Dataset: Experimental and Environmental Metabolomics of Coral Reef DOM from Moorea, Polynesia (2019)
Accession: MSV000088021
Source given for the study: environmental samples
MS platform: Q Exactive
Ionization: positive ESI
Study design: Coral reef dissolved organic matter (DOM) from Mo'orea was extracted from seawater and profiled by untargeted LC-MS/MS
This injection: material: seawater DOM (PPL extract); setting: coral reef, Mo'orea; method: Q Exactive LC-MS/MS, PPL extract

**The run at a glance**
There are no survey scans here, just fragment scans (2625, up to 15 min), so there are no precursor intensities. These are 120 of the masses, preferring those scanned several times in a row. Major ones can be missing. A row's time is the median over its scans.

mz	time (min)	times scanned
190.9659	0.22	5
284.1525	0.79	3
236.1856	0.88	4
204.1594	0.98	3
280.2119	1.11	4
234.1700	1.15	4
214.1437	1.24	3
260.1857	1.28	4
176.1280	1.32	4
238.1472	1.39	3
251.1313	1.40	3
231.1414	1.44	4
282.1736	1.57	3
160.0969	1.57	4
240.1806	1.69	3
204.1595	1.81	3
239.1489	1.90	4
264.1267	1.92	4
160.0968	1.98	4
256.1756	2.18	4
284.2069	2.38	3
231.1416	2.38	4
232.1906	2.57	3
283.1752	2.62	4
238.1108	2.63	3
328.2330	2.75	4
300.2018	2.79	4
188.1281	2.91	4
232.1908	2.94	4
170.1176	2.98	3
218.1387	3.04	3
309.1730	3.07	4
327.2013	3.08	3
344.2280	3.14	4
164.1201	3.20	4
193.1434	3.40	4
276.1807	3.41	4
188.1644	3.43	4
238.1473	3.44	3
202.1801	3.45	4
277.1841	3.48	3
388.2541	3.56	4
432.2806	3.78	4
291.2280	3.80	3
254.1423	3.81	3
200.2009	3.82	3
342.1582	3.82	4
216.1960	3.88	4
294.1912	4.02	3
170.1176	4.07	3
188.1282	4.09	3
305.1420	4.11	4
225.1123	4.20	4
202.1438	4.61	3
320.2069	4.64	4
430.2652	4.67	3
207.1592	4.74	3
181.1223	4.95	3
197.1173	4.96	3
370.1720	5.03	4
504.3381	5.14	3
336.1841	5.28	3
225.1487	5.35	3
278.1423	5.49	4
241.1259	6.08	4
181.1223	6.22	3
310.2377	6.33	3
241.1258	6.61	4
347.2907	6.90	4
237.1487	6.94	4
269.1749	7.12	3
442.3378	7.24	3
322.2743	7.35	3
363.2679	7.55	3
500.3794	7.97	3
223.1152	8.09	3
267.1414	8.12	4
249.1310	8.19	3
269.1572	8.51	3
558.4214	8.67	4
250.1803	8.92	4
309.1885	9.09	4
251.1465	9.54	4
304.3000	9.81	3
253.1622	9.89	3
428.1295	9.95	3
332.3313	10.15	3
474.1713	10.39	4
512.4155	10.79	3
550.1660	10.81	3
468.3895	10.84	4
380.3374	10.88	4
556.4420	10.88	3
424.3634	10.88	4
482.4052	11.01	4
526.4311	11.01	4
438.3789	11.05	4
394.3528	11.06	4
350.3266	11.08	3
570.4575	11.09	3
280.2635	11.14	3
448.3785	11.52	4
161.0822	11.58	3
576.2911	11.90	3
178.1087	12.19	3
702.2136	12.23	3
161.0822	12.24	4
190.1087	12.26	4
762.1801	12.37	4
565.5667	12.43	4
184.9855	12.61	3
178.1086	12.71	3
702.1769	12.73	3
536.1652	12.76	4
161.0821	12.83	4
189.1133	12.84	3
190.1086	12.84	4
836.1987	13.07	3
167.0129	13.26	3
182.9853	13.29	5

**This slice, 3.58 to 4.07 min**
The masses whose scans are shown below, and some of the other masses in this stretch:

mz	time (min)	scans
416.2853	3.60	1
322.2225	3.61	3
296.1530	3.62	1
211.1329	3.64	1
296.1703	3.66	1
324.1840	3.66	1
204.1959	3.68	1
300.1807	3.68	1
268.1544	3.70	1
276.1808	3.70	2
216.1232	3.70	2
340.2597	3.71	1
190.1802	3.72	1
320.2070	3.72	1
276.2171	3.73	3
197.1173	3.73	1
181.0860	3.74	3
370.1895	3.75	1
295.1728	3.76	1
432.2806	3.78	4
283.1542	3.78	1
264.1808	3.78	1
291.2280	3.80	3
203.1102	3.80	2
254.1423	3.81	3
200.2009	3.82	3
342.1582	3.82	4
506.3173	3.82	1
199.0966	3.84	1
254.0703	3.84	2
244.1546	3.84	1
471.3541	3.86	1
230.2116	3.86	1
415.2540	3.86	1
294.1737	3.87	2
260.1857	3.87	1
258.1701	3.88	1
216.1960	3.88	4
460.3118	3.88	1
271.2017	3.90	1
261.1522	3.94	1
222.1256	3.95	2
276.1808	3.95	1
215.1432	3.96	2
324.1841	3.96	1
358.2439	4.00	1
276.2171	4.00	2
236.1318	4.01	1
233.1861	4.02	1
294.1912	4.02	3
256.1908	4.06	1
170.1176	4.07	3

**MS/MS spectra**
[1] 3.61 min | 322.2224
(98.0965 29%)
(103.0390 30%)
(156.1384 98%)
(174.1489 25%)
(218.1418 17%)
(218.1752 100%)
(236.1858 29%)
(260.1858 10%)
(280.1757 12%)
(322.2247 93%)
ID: Neutral losses: C3H6 to 280.1757. Formula candidates: C15H32NO6+, score 0.80. Assuming C15H32NO6+: fragment formulas: 280.1757 C12H26NO6+, 260.1858 C13H26NO4+, 236.1858 C11H26NO4+, 218.1752 C11H24NO3+, 174.1489 C9H20NO2+, 156.1384 C9H18NO+, 103.0390 C4H7O3+. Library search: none.

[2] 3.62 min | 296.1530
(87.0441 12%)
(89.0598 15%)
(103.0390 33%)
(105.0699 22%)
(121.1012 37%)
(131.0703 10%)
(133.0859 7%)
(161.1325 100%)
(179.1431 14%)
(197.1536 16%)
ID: Ion formula probably C12H26NO5S+. Confidence 0.55.
Peak formulas, by exact mass: 197.1536 C12H21O2+; 161.1325 C12H17+; 133.0859 C6H13O3+; 131.0703 C6H11O3+; 121.1012 C9H13+; 105.0699 C8H9+; 103.0390 C4H7O3+; 89.0598 C4H9O2+; 87.0441 C4H7O2+

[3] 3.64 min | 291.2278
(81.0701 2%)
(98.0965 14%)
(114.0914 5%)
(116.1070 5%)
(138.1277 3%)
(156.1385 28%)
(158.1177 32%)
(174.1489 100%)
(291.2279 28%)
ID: Ion C14H31N2O4+, likely [M+H]+ of C14H30N2O4; structure open. Confidence 0.97. Likely class: Carboxylic acids and derivatives.
Peak formulas, by exact mass: 291.2279 precursor; 174.1489 C9H20NO2+; 158.1177 C8H16NO2+; 156.1385 C9H18NO+; 116.1070 C6H14NO+; 114.0914 C6H12NO+; 98.0965 C6H12N+

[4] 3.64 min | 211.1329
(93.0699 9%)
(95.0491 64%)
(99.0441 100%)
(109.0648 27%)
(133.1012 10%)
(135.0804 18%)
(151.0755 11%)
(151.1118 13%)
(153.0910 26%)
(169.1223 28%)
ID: Ion formula C12H19O3+; adduct and structure open. Confidence 1.00.
Peak formulas, by exact mass: 169.1223 C10H17O2+ loss of C2H2O; 153.0910 C9H13O2+ loss of C3H6O; 151.1118 C10H15O+ loss of C2H4O2; 151.0755 C9H11O2+ loss of C3H8O; 135.0804 C9H11O+ loss of C3H8O2; 133.1012 C10H13+ loss of C2H6O3; 109.0648 C7H9O+; 99.0441 C5H7O2+; 95.0491 C6H7O+; 93.0699 C7H9+

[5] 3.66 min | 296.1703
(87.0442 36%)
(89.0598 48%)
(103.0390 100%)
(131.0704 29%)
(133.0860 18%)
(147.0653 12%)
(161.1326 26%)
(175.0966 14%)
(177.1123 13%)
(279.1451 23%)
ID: Tentatively 1,4,7,10,13,16-hexaoxacyclooctadecan-2-one, O=C1COCCOCCOCCOCCOCCO1 (C12H22O7, [M+NH4]+). Confidence 0.64.
Structure candidates for C12H22O7 [M+NH4]+, most likely first: 1,4,7,10,13,16-hexaoxacyclooctadecan-2-one, O=C1COCCOCCOCCOCCOCCO1 (64%); not listed (36%)
Peak formulas, by exact mass: 177.1123 C8H17O4+; 175.0966 C8H15O4+; 147.0653 C6H11O4+; 133.0860 C6H13O3+; 131.0704 C6H11O3+; 103.0390 C4H7O3+; 89.0598 C4H9O2+; 87.0442 C4H7O2+

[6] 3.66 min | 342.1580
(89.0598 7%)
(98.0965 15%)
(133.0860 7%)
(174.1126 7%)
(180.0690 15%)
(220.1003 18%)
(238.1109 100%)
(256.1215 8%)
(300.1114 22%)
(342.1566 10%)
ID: Neutral losses: C3H6 to 300.1114. Formula candidates: C13H28NO7S+, score 0.59; C16H25ClN3O3+, score 0.23; C15H25N3O4P+, score 0.09. Assuming C13H28NO7S+: assigned product ions: 300.1114 C10H22NO7S+, 256.1215 C9H22NO5S+, 238.1109 C9H20NO4S+, 220.1003 C9H18NO3S+, 180.0690 C6H14NO3S+, 174.1126 C8H16NO3+, 133.0860 C6H13O3+, 89.0598 C4H9O2+. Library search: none.

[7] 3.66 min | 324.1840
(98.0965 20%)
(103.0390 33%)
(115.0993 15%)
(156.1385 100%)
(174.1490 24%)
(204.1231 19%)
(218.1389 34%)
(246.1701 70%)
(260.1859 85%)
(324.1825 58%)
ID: Level 4: C14H29NO5S | [M+H]+.
Peak formulas, by exact mass: 324.1825 precursor; 260.1859 C13H26NO4+ loss of CH4OS; 246.1701 C12H24NO4+ loss of C2H6OS; 218.1389 C10H20NO4+; 204.1231 C9H18NO4+; 174.1490 C9H20NO2+; 156.1385 C9H18NO+; 103.0390 C4H7O3+; 98.0965 C6H12N+

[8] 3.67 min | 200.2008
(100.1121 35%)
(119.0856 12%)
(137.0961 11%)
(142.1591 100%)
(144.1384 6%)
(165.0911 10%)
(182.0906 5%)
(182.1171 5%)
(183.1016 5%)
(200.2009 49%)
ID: Ion C12H26NO+, likely [M+H]+ of C12H25NO; structure open. Confidence 0.96.
Structure candidates for C12H25NO [M+H]+, most likely first: 4-(dibutylamino)butan-2-one, CCCCN(CCCC)CCC(C)=O (11%); not listed (89%)
Peak formulas, by exact mass: 200.2009 precursor; 144.1384 C8H18NO+ loss of C4H8; 142.1591 C9H20N+ loss of C3H6O; 100.1121 C6H14N+

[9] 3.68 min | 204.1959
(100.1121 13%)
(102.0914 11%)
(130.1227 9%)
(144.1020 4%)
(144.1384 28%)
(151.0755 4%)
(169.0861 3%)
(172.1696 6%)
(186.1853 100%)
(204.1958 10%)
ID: Ion formula probably C11H26NO2+. Confidence 0.88.
Peak formulas, by exact mass: 204.1958 precursor; 186.1853 C11H24NO+ loss of H2O; 172.1696 C10H22NO+ loss of CH4O; 144.1384 C8H18NO+ loss of C3H8O; 130.1227 C7H16NO+ loss of C4H10O; 102.0914 C5H12NO+; 100.1121 C6H14N+

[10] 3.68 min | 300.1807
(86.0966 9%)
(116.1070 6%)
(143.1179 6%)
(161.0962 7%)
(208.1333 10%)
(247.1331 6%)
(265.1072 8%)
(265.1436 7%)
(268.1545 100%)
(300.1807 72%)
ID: Ion formula C15H26NO5+; adduct and structure open. Confidence 1.00.
Peak formulas, by exact mass: 300.1807 precursor; 268.1545 C14H22NO4+ loss of CH4O; 265.1436 C15H21O4+ loss of H2O + NH3; 247.1331 C15H19O3+ loss of 2 H2O + NH3; 208.1333 C12H18NO2+ loss of C3H8O3; 161.0962 C11H13O+; 116.1070 C6H14NO+; 86.0966 C5H12N+

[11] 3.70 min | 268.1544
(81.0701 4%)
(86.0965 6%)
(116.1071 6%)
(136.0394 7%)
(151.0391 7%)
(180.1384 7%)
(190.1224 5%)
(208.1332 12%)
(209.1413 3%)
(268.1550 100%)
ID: Ion formula C14H22NO4+; adduct and structure open. Confidence 0.99.
Peak formulas, by exact mass: 268.1550 precursor; 209.1413 C12H19NO2+•; 208.1332 C12H18NO2+ loss of C2H4O2; 190.1224 C12H16NO+ loss of C2H6O3; 180.1384 C11H18NO+ loss of C3H4O3; 151.0391 C8H7O3+; 136.0394 C7H6NO2+; 116.1071 C6H14NO+; 86.0965 C5H12N+; 81.0701 C6H9+

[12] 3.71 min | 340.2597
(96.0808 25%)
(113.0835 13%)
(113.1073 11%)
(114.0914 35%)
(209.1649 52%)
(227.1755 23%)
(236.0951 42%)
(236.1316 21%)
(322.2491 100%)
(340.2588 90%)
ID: Tentatively O=C1CCCCCNC(=O)CCCCCNC(=O)CCCCCN1 (C18H33N3O3, [M+H]+). Confidence 0.65. Likely class: Lactams.
Structure candidates, most likely first: O=C1CCCCCNC(=O)CCCCCNC(=O)CCCCCN1 as [M+H]+ (65%); 6-[6-(6-aminohexanoylamino)hexanoylamino]hexanoic acid, NCCCCCC(=O)NCCCCCC(=O)NCCCCCC(=O)O as [M+H-H2O]+ (3%); not listed (32%)
Peak formulas, by exact mass: 340.2588 precursor; 322.2491 C18H32N3O2+ loss of H2O; 227.1755 C12H23N2O2+; 209.1649 C12H21N2O+; 114.0914 C6H12NO+; 113.1073 C6H13N2+; 96.0808 C6H10N+

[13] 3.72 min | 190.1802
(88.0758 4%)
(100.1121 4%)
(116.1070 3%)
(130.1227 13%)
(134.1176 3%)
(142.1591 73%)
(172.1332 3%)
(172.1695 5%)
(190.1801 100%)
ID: Ion formula C10H24NO2+; adduct and structure open. Confidence 1.00. Likely class: Organonitrogen compounds.
Peak formulas, by exact mass: 190.1801 precursor; 172.1695 C10H22NO+ loss of H2O; 142.1591 C9H20N+ loss of CH4O2; 134.1176 C6H16NO2+ loss of C4H8; 130.1227 C7H16NO+ loss of C3H8O; 100.1121 C6H14N+ loss of C4H10O2; 88.0758 C4H10NO+

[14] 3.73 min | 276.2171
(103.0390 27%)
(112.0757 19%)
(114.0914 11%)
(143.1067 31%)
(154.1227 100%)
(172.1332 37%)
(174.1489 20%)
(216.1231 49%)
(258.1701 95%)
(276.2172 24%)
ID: Ion formula probably C14H30NO4+. This scan alone may not settle the call. Some main peaks are unassigned, so the spectrum may be mixed.

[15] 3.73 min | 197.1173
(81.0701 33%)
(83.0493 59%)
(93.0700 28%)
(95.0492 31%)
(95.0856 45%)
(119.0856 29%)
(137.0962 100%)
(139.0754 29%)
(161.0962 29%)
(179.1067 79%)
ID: Ion C11H17O3+, likely [M+H]+ of C11H16O3; structure open. Confidence 0.75.
Structure candidates for C11H16O3 [M+H]+, most likely first: Loliolide, CC1(C)CC(O)CC2(C)OC(=O)C=C12 (14%); not listed (86%)
Peak formulas, by exact mass: 179.1067 C11H15O2+ loss of H2O; 161.0962 C11H13O+ loss of 2 H2O; 139.0754 C8H11O2+ loss of C3H6O; 137.0962 C9H13O+ loss of C2H4O2; 119.0856 C9H11+ loss of C2H6O3; 95.0856 C7H11+; 95.0492 C6H7O+; 93.0700 C7H9+; 83.0493 C5H7O+; 81.0701 C6H9+

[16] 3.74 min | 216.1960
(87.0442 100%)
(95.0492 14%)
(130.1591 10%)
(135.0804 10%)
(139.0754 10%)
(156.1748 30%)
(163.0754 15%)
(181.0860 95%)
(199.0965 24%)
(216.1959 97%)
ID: Ion formula probably C12H26NO2+. Confidence 0.58.
Structure candidates for C12H25NO2 [M+H]+, most likely first: 2-(dibutylamino)ethyl acetate, CCCCN(CCCC)CCOC(C)=O (in silico) (13%); not listed (87%)
Peak formulas, by exact mass: 216.1959 precursor; 156.1748 C10H22N+ loss of C2H4O2; 130.1591 C8H20N+ loss of C4H6O2; 95.0492 C6H7O+; 87.0442 C4H7O2+

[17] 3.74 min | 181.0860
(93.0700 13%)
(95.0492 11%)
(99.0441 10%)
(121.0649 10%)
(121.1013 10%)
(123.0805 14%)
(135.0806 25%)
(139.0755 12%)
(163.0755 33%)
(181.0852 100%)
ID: Ion formula C10H13O3+; adduct and structure open. Possibly formed in the source. Confidence 1.00.
Peak formulas, by exact mass: 181.0852 precursor; 163.0755 C10H11O2+ loss of H2O; 139.0755 C8H11O2+ loss of C2H2O; 135.0806 C9H11O+ loss of CH2O2; 123.0805 C8H11O+ loss of C2H2O2; 121.0649 C8H9O+ loss of C2H4O2; 99.0441 C5H7O2+ loss of C5H6O; 95.0492 C6H7O+ loss of C4H6O2; 93.0700 C7H9+ loss of C3H4O3

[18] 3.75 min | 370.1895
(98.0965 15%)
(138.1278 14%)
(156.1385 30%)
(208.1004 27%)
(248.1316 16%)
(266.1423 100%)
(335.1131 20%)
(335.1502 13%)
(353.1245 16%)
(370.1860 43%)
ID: Formula candidates: C15H32NO7S+, score 0.79. Assuming C15H32NO7S+: fragments: 266.1423 C11H24NO4S+, 248.1316 C11H22NO3S+, 208.1004 C8H18NO3S+, 156.1385 C9H18NO+, 138.1278 C9H16N+, 98.0965 C6H12N+. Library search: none.

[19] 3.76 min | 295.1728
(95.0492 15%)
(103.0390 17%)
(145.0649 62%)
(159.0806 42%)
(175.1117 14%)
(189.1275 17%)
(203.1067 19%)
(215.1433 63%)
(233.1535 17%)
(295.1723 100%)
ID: Small ions: 95.0492 C6H7O+. No formula scored well. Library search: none.

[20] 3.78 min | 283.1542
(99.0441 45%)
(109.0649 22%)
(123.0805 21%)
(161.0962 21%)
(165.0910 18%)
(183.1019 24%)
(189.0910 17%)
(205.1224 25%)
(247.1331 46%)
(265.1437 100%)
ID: Ion formula C15H23O5+; adduct and structure open. Confidence 1.00.
Peak formulas, by exact mass: 265.1437 C15H21O4+ loss of H2O; 247.1331 C15H19O3+ loss of 2 H2O; 205.1224 C13H17O2+ loss of C2H6O3; 189.0910 C12H13O2+; 183.1019 C10H15O3+; 165.0910 C10H13O2+; 161.0962 C11H13O+; 123.0805 C8H11O+; 109.0649 C7H9O+; 99.0441 C5H7O2+

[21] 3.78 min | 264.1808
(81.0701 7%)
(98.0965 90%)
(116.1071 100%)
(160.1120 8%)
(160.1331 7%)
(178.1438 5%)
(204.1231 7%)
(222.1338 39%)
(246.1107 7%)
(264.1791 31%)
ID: Ion formula C12H26NO5+; adduct and structure open. Confidence 0.97.
Peak formulas, by exact mass: 264.1791 precursor; 222.1338 C9H20NO5+ loss of C3H6; 204.1231 C9H18NO4+ loss of C3H8O; 178.1438 C8H20NO3+ loss of C4H6O2; 160.1331 C8H18NO2+; 160.1120 C11H14N+; 116.1071 C6H14NO+; 98.0965 C6H12N+; 81.0701 C6H9+

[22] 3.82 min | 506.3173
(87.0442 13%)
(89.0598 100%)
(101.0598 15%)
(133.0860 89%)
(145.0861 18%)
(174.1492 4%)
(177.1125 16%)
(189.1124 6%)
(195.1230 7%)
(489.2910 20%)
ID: Level 3: related to the [M+NH4]+ ion of undecaethylene glycol, OCCOCCOCCOCCOCCOCCOCCOCCOCCOCCOCCO, with -CH2 (-14.0157 Da). (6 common, 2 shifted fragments) So [M+NH4]+ of C21H44O12. The link is tentative.
Peak formulas, by exact mass: 489.2910 C21H45O12+ loss of NH3; 177.1125 C8H17O4+; 133.0860 C6H13O3+; 89.0598 C4H9O2+; 87.0442 C4H7O2+

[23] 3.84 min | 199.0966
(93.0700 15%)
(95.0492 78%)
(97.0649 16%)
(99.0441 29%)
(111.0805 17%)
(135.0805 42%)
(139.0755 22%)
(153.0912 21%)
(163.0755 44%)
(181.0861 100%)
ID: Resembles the [M+H]+ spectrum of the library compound (CC=CC(CC(=O)O)CC(=O)O, m/z 173.0808); the precursor differs by +C2H2. 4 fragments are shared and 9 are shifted. Ion C10H15O4+, neutral C10H14O4. The link is tentative.
Peak formulas, by exact mass: 181.0861 C10H13O3+ loss of H2O; 163.0755 C10H11O2+ loss of 2 H2O; 153.0912 C9H13O2+ loss of CH2O2; 139.0755 C8H11O2+ loss of C2H4O2; 135.0805 C9H11O+ loss of CH2O2 + H2O; 111.0805 C7H11O+ loss of C3H4O3; 95.0492 C6H7O+

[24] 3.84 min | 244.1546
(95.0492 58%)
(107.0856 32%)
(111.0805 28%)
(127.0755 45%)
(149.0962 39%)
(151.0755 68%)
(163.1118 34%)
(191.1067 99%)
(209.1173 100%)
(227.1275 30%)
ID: Ion formula C12H22NO4+; adduct and structure open. Confidence 1.00.
Peak formulas, by exact mass: 227.1275 C12H19O4+ loss of NH3; 209.1173 C12H17O3+ loss of H2O + NH3; 191.1067 C12H15O2+ loss of 2 H2O + NH3; 163.1118 C11H15O+; 151.0755 C9H11O2+; 149.0962 C10H13O+; 127.0755 C7H11O2+; 111.0805 C7H11O+; 107.0856 C8H11+; 95.0492 C6H7O+

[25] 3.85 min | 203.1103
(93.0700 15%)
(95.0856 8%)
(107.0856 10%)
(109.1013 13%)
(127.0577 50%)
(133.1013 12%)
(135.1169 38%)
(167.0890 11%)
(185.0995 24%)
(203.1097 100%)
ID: Ion formula C10H19O2S+; adduct and structure open. Confidence 0.98.
Peak formulas, by exact mass: 203.1097 precursor; 185.0995 C10H17OS+ loss of H2O; 167.0890 C10H15S+ loss of 2 H2O; 135.1169 C10H15+; 133.1013 C10H13+; 127.0577 C7H11S+ loss of C3H8O2; 109.1013 C8H13+ loss of C2H6O2S; 107.0856 C8H11+; 95.0856 C7H11+; 93.0700 C7H9+

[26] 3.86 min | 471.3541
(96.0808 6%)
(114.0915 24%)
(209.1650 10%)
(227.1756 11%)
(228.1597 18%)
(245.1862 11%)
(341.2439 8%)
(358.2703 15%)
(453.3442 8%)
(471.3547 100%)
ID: Tentatively NCCCCCC(=O)NCCCCCC(=O)NCCCCCC(=O)NCCCCCC(=O)O (C24H46N4O5, [M+H]+). Confidence 0.60. Likely class: Fatty Acyls.
Structure candidates for C24H46N4O5 [M+H]+, most likely first: NCCCCCC(=O)NCCCCCC(=O)NCCCCCC(=O)NCCCCCC(=O)O (60%); not listed (40%)
Peak formulas, by exact mass: 471.3547 precursor; 453.3442 C24H45N4O4+ loss of H2O; 358.2703 C18H36N3O4+; 341.2439 C18H33N2O4+; 245.1862 C12H25N2O3+; 228.1597 C12H22NO3+; 227.1756 C12H23N2O2+; 209.1650 C12H21N2O+; 114.0915 C6H12NO+; 96.0808 C6H10N+

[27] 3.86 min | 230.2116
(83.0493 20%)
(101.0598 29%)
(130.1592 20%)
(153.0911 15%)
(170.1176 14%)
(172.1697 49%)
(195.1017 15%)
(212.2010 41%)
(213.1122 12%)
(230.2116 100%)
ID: Ion C13H28NO2+, likely [M+H]+ of C13H27NO2; structure open. Confidence 0.96.
Peak formulas, by exact mass: 230.2116 precursor; 212.2010 C13H26NO+ loss of H2O; 172.1697 C10H22NO+ loss of C3H6O; 130.1592 C8H20N+; 101.0598 C5H9O2+; 83.0493 C5H7O+

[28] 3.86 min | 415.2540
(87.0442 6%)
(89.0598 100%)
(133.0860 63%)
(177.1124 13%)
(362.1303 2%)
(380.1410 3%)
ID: Tentative: Nonaethylene glycol (C18H38O10, [M+H]+), OCCOCCOCCOCCOCCOCCOCCOCCOCCO, or a close isomer.
Peak formulas, by exact mass: 177.1124 C8H17O4+; 133.0860 C6H13O3+; 89.0598 C4H9O2+; 87.0442 C4H7O2+

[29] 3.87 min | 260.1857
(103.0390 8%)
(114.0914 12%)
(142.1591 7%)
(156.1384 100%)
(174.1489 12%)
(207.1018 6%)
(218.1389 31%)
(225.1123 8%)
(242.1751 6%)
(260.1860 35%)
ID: Ion formula C13H26NO4+; adduct and structure open. Confidence 0.99.
Peak formulas, by exact mass: 260.1860 precursor; 242.1751 C13H24NO3+ loss of H2O; 218.1389 C10H20NO4+ loss of C3H6; 174.1489 C9H20NO2+ loss of C4H6O2; 156.1384 C9H18NO+; 142.1591 C9H20N+; 114.0914 C6H12NO+; 103.0390 C4H7O3+

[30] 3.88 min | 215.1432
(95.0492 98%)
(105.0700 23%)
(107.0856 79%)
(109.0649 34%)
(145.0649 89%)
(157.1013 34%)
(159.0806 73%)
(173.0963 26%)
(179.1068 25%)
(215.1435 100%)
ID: Ion formula C15H19O+; adduct and structure open. Confidence 1.00.
Peak formulas, by exact mass: 215.1435 precursor; 173.0963 C12H13O+ loss of C3H6; 159.0806 C11H11O+ loss of C4H8; 157.1013 C12H13+ loss of C3H6O; 145.0649 C10H9O+ loss of C5H10; 109.0649 C7H9O+; 107.0856 C8H11+; 105.0700 C8H9+; 95.0492 C6H7O+

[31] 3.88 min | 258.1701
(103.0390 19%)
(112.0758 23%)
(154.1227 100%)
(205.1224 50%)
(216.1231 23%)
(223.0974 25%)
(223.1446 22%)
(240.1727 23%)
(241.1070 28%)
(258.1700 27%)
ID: Ion formula C13H24NO4+; adduct and structure open. Confidence 0.99.
Peak formulas, by exact mass: 258.1700 precursor; 216.1231 C10H18NO4+ loss of C3H6; 205.1224 C13H17O2+ loss of 2 H2O + NH3; 154.1227 C9H16NO+; 103.0390 C4H7O3+

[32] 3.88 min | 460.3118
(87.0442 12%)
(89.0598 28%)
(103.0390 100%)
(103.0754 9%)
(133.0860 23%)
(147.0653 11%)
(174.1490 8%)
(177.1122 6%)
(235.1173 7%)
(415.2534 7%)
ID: Ion C20H46NO10+, likely [M+NH4]+ of C20H42O10; structure open. Confidence 0.89. Likely class: Organooxygen compounds.
Peak formulas, by exact mass: 415.2534 C18H39O10+ loss of C2H7N; 235.1173 C10H19O6+; 177.1122 C8H17O4+; 174.1490 C9H20NO2+; 147.0653 C6H11O4+; 133.0860 C6H13O3+; 103.0754 C5H11O2+; 103.0390 C4H7O3+; 89.0598 C4H9O2+; 87.0442 C4H7O2+

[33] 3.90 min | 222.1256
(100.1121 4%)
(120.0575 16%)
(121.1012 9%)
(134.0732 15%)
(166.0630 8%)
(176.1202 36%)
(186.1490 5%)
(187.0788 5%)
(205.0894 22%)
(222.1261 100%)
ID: Ion C10H21ClNO2+, likely [M+H]+ of C10H20ClNO2; structure open. Confidence 0.90. Likely class: Carboxylic acids and derivatives.
Peak formulas, by exact mass: 222.1261 precursor; 186.1490 C10H20NO2+ loss of HCl; 176.1202 C9H19ClN+ loss of CH2O2; 166.0630 C6H13ClNO2+ loss of C4H8; 134.0732 C6H13ClN+ loss of C4H8O2; 121.1012 C9H13+; 120.0575 C5H11ClN+; 100.1121 C6H14N+

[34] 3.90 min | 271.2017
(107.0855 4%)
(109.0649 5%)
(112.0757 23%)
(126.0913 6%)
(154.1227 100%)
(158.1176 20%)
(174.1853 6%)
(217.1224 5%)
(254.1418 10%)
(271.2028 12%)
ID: Ion formula probably C14H27N2O3+. Confidence 0.82.
Peak formulas, by exact mass: 271.2028 precursor; 174.1853 C10H24NO+ loss of C4H3NO2; 158.1176 C8H16NO2+; 154.1227 C9H16NO+; 126.0913 C7H12NO+; 112.0757 C6H10NO+; 109.0649 C7H9O+

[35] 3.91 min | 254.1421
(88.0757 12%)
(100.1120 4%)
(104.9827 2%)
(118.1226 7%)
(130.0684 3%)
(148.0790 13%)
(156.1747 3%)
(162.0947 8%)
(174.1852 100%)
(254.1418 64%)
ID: Neutral losses: SO3 to 174.1852. Formula candidates: C10H24NO4S+, score 0.90. Assuming C10H24NO4S+: peaks explained: 174.1852 C10H24NO+, 162.0947 C7H16NOS+, 148.0790 C6H14NOS+, 118.1226 C6H16NO+, 88.0757 C4H10NO+. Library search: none.

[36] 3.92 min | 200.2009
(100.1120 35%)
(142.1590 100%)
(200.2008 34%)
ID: Ion C12H26NO+, likely [M+H]+ of C12H25NO; structure open. Confidence 0.99.
Structure candidates for C12H25NO [M+H]+, most likely first: 4-(dibutylamino)butan-2-one, CCCCN(CCCC)CCC(C)=O (39%); not listed (61%)
Peak formulas, by exact mass: 200.2008 precursor; 142.1590 C9H20N+ loss of C3H6O; 100.1120 C6H14N+

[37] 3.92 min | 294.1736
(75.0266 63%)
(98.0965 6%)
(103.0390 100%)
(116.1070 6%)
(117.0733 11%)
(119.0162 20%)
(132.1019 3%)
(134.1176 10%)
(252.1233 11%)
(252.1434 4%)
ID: Formula candidates: C13H28NO4S+, score 0.66. The first would be C13H27NO4S as [M+H]+. Assuming C13H28NO4S+: fragment formulas: 134.1176 C6H16NO2+, 119.0162 C4H7O2S+, 117.0733 C6H13S+, 116.1070 C6H14NO+, 103.0390 C4H7O3+, 98.0965 C6H12N+, 75.0266 C3H7S+. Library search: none.

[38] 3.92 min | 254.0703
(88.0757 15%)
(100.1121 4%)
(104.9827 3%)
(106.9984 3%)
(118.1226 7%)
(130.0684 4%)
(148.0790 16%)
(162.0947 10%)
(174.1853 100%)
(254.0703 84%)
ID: Small ions: 118.1226 C6H16NO+, 88.0757 C4H10NO+. No formula scored well. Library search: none.

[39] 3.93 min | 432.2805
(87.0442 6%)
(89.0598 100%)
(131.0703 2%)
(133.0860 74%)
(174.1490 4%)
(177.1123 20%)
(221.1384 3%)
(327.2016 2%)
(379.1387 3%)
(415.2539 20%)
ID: [M+NH4]+ of C18H38O10, probably Nonaethylene glycol, OCCOCCOCCOCCOCCOCCOCCOCCOCCO. Confidence 0.88.
Structure candidates for C18H38O10 [M+NH4]+, most likely first: Nonaethylene glycol, OCCOCCOCCOCCOCCOCCOCCOCCOCCO (88%); not listed (12%)
Peak formulas, by exact mass: 415.2539 C18H39O10+ loss of NH3; 177.1123 C8H17O4+; 133.0860 C6H13O3+; 89.0598 C4H9O2+; 87.0442 C4H7O2+

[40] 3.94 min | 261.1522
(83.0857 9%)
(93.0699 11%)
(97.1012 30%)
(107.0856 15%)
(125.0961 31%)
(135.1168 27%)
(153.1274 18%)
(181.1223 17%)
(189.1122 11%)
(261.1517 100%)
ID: Formula candidates: C13H25O3S+, score 0.74. Assuming C13H25O3S+: peaks explained: 181.1223 C11H17O2+, 153.1274 C10H17O+, 135.1168 C10H15+, 125.0961 C8H13O+, 107.0856 C8H11+, 97.1012 C7H13+, 93.0699 C7H9+, 83.0857 C6H11+. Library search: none.

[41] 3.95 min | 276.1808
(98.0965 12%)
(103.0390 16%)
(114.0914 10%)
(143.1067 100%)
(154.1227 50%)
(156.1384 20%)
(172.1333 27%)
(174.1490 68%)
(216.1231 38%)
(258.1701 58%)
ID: Ion formula probably C13H26NO5+. Confidence 0.79.
Peak formulas, by exact mass: 258.1701 C13H24NO4+ loss of H2O; 216.1231 C10H18NO4+ loss of C3H8O; 174.1490 C9H20NO2+; 172.1333 C9H18NO2+; 156.1384 C9H18NO+; 154.1227 C9H16NO+; 143.1067 C8H15O2+; 114.0914 C6H12NO+; 103.0390 C4H7O3+; 98.0965 C6H12N+

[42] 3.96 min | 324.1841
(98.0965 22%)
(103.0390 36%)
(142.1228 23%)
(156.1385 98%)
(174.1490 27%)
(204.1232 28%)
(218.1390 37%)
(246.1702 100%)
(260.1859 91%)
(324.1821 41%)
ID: Ion C14H30NO5S+; neutral C14H29NO5S, RDBE 1; structure open.
Peak formulas, by exact mass: 324.1821 precursor; 260.1859 C13H26NO4+ loss of CH4OS; 246.1702 C12H24NO4+ loss of C2H6OS; 218.1390 C10H20NO4+; 204.1232 C9H18NO4+; 174.1490 C9H20NO2+; 156.1385 C9H18NO+; 142.1228 C8H16NO+; 103.0390 C4H7O3+; 98.0965 C6H12N+

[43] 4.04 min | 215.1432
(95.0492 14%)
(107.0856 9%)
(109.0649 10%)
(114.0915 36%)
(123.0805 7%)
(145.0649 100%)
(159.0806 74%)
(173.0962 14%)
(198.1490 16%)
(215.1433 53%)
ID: Ion formula C15H19O+; adduct and structure open. Confidence 1.00.
Peak formulas, by exact mass: 215.1433 precursor; 173.0962 C12H13O+ loss of C3H6; 159.0806 C11H11O+ loss of C4H8; 145.0649 C10H9O+ loss of C5H10; 123.0805 C8H11O+ loss of C7H8; 109.0649 C7H9O+; 107.0856 C8H11+; 95.0492 C6H7O+

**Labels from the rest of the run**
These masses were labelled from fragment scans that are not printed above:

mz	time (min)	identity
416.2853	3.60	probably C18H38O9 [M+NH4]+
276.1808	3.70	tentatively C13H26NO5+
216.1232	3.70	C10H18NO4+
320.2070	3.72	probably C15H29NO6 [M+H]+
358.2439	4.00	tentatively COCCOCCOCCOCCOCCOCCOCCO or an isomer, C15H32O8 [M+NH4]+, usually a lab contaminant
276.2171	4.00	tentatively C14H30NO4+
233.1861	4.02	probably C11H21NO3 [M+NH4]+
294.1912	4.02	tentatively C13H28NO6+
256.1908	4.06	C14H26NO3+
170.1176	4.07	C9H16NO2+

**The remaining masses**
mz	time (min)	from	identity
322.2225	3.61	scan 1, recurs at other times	unassigned (perhaps background, or a peak's tail)
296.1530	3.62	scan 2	tentatively C12H26NO5S+
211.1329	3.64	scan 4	C12H19O3+
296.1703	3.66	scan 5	tentatively 1,4,7,10,13,16-hexaoxacyclooctadecan-2-one, C12H22O7 [M+NH4]+, usually a lab contaminant
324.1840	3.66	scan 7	probably C14H29NO5S [M+H]+
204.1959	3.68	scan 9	tentatively C11H26NO2+
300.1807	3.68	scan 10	C15H26NO5+
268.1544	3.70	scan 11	C14H22NO4+
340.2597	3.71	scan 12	tentatively O=C1CCCCCNC(=O)CCCCCNC(=O)CCCCCN1, C18H33N3O3 [M+H]+, usually a lab contaminant
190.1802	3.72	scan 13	C10H24NO2+
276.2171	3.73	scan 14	tentatively C14H30NO4+ (the spectrum may be mixed)
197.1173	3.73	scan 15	probably C11H16O3 [M+H]+
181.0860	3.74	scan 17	C10H13O3+
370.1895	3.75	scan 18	unassigned
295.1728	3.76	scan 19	unassigned
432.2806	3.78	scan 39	likely Nonaethylene glycol, C18H38O10 [M+NH4]+, usually a lab contaminant
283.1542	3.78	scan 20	C15H23O5+
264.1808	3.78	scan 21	C12H26NO5+
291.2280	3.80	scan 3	probably C14H30N2O4 [M+H]+
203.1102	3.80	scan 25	C10H19O2S+
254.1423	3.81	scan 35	unassigned
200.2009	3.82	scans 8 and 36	probably C12H25NO [M+H]+
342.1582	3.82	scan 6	unassigned
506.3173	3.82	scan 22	probably C21H44O12 [M+NH4]+
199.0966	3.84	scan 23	probably C10H14O4 [M+H]+
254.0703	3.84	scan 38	unassigned
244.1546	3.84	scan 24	C12H22NO4+
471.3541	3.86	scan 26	tentatively NCCCCCC(=O)NCCCCCC(=O)NCCCCCC(=O)NCCCCCC(=O)O, C24H46N4O5 [M+H]+, usually a lab contaminant
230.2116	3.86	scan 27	probably C13H27NO2 [M+H]+
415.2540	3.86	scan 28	tentatively Nonaethylene glycol or an isomer, C18H38O10 [M+H]+, usually a lab contaminant
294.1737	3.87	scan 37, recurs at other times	unassigned (perhaps background, or a peak's tail)
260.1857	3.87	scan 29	C13H26NO4+
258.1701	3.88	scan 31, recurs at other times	C13H24NO4+ (perhaps background, or a peak's tail)
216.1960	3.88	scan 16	tentatively C12H26NO2+
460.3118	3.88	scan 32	probably C20H42O10 [M+NH4]+
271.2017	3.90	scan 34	tentatively C14H27N2O3+
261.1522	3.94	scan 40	unassigned
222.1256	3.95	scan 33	probably C10H20ClNO2 [M+H]+
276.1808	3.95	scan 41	tentatively C13H26NO5+
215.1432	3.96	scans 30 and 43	C15H19O+
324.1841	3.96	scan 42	C14H30NO5S+
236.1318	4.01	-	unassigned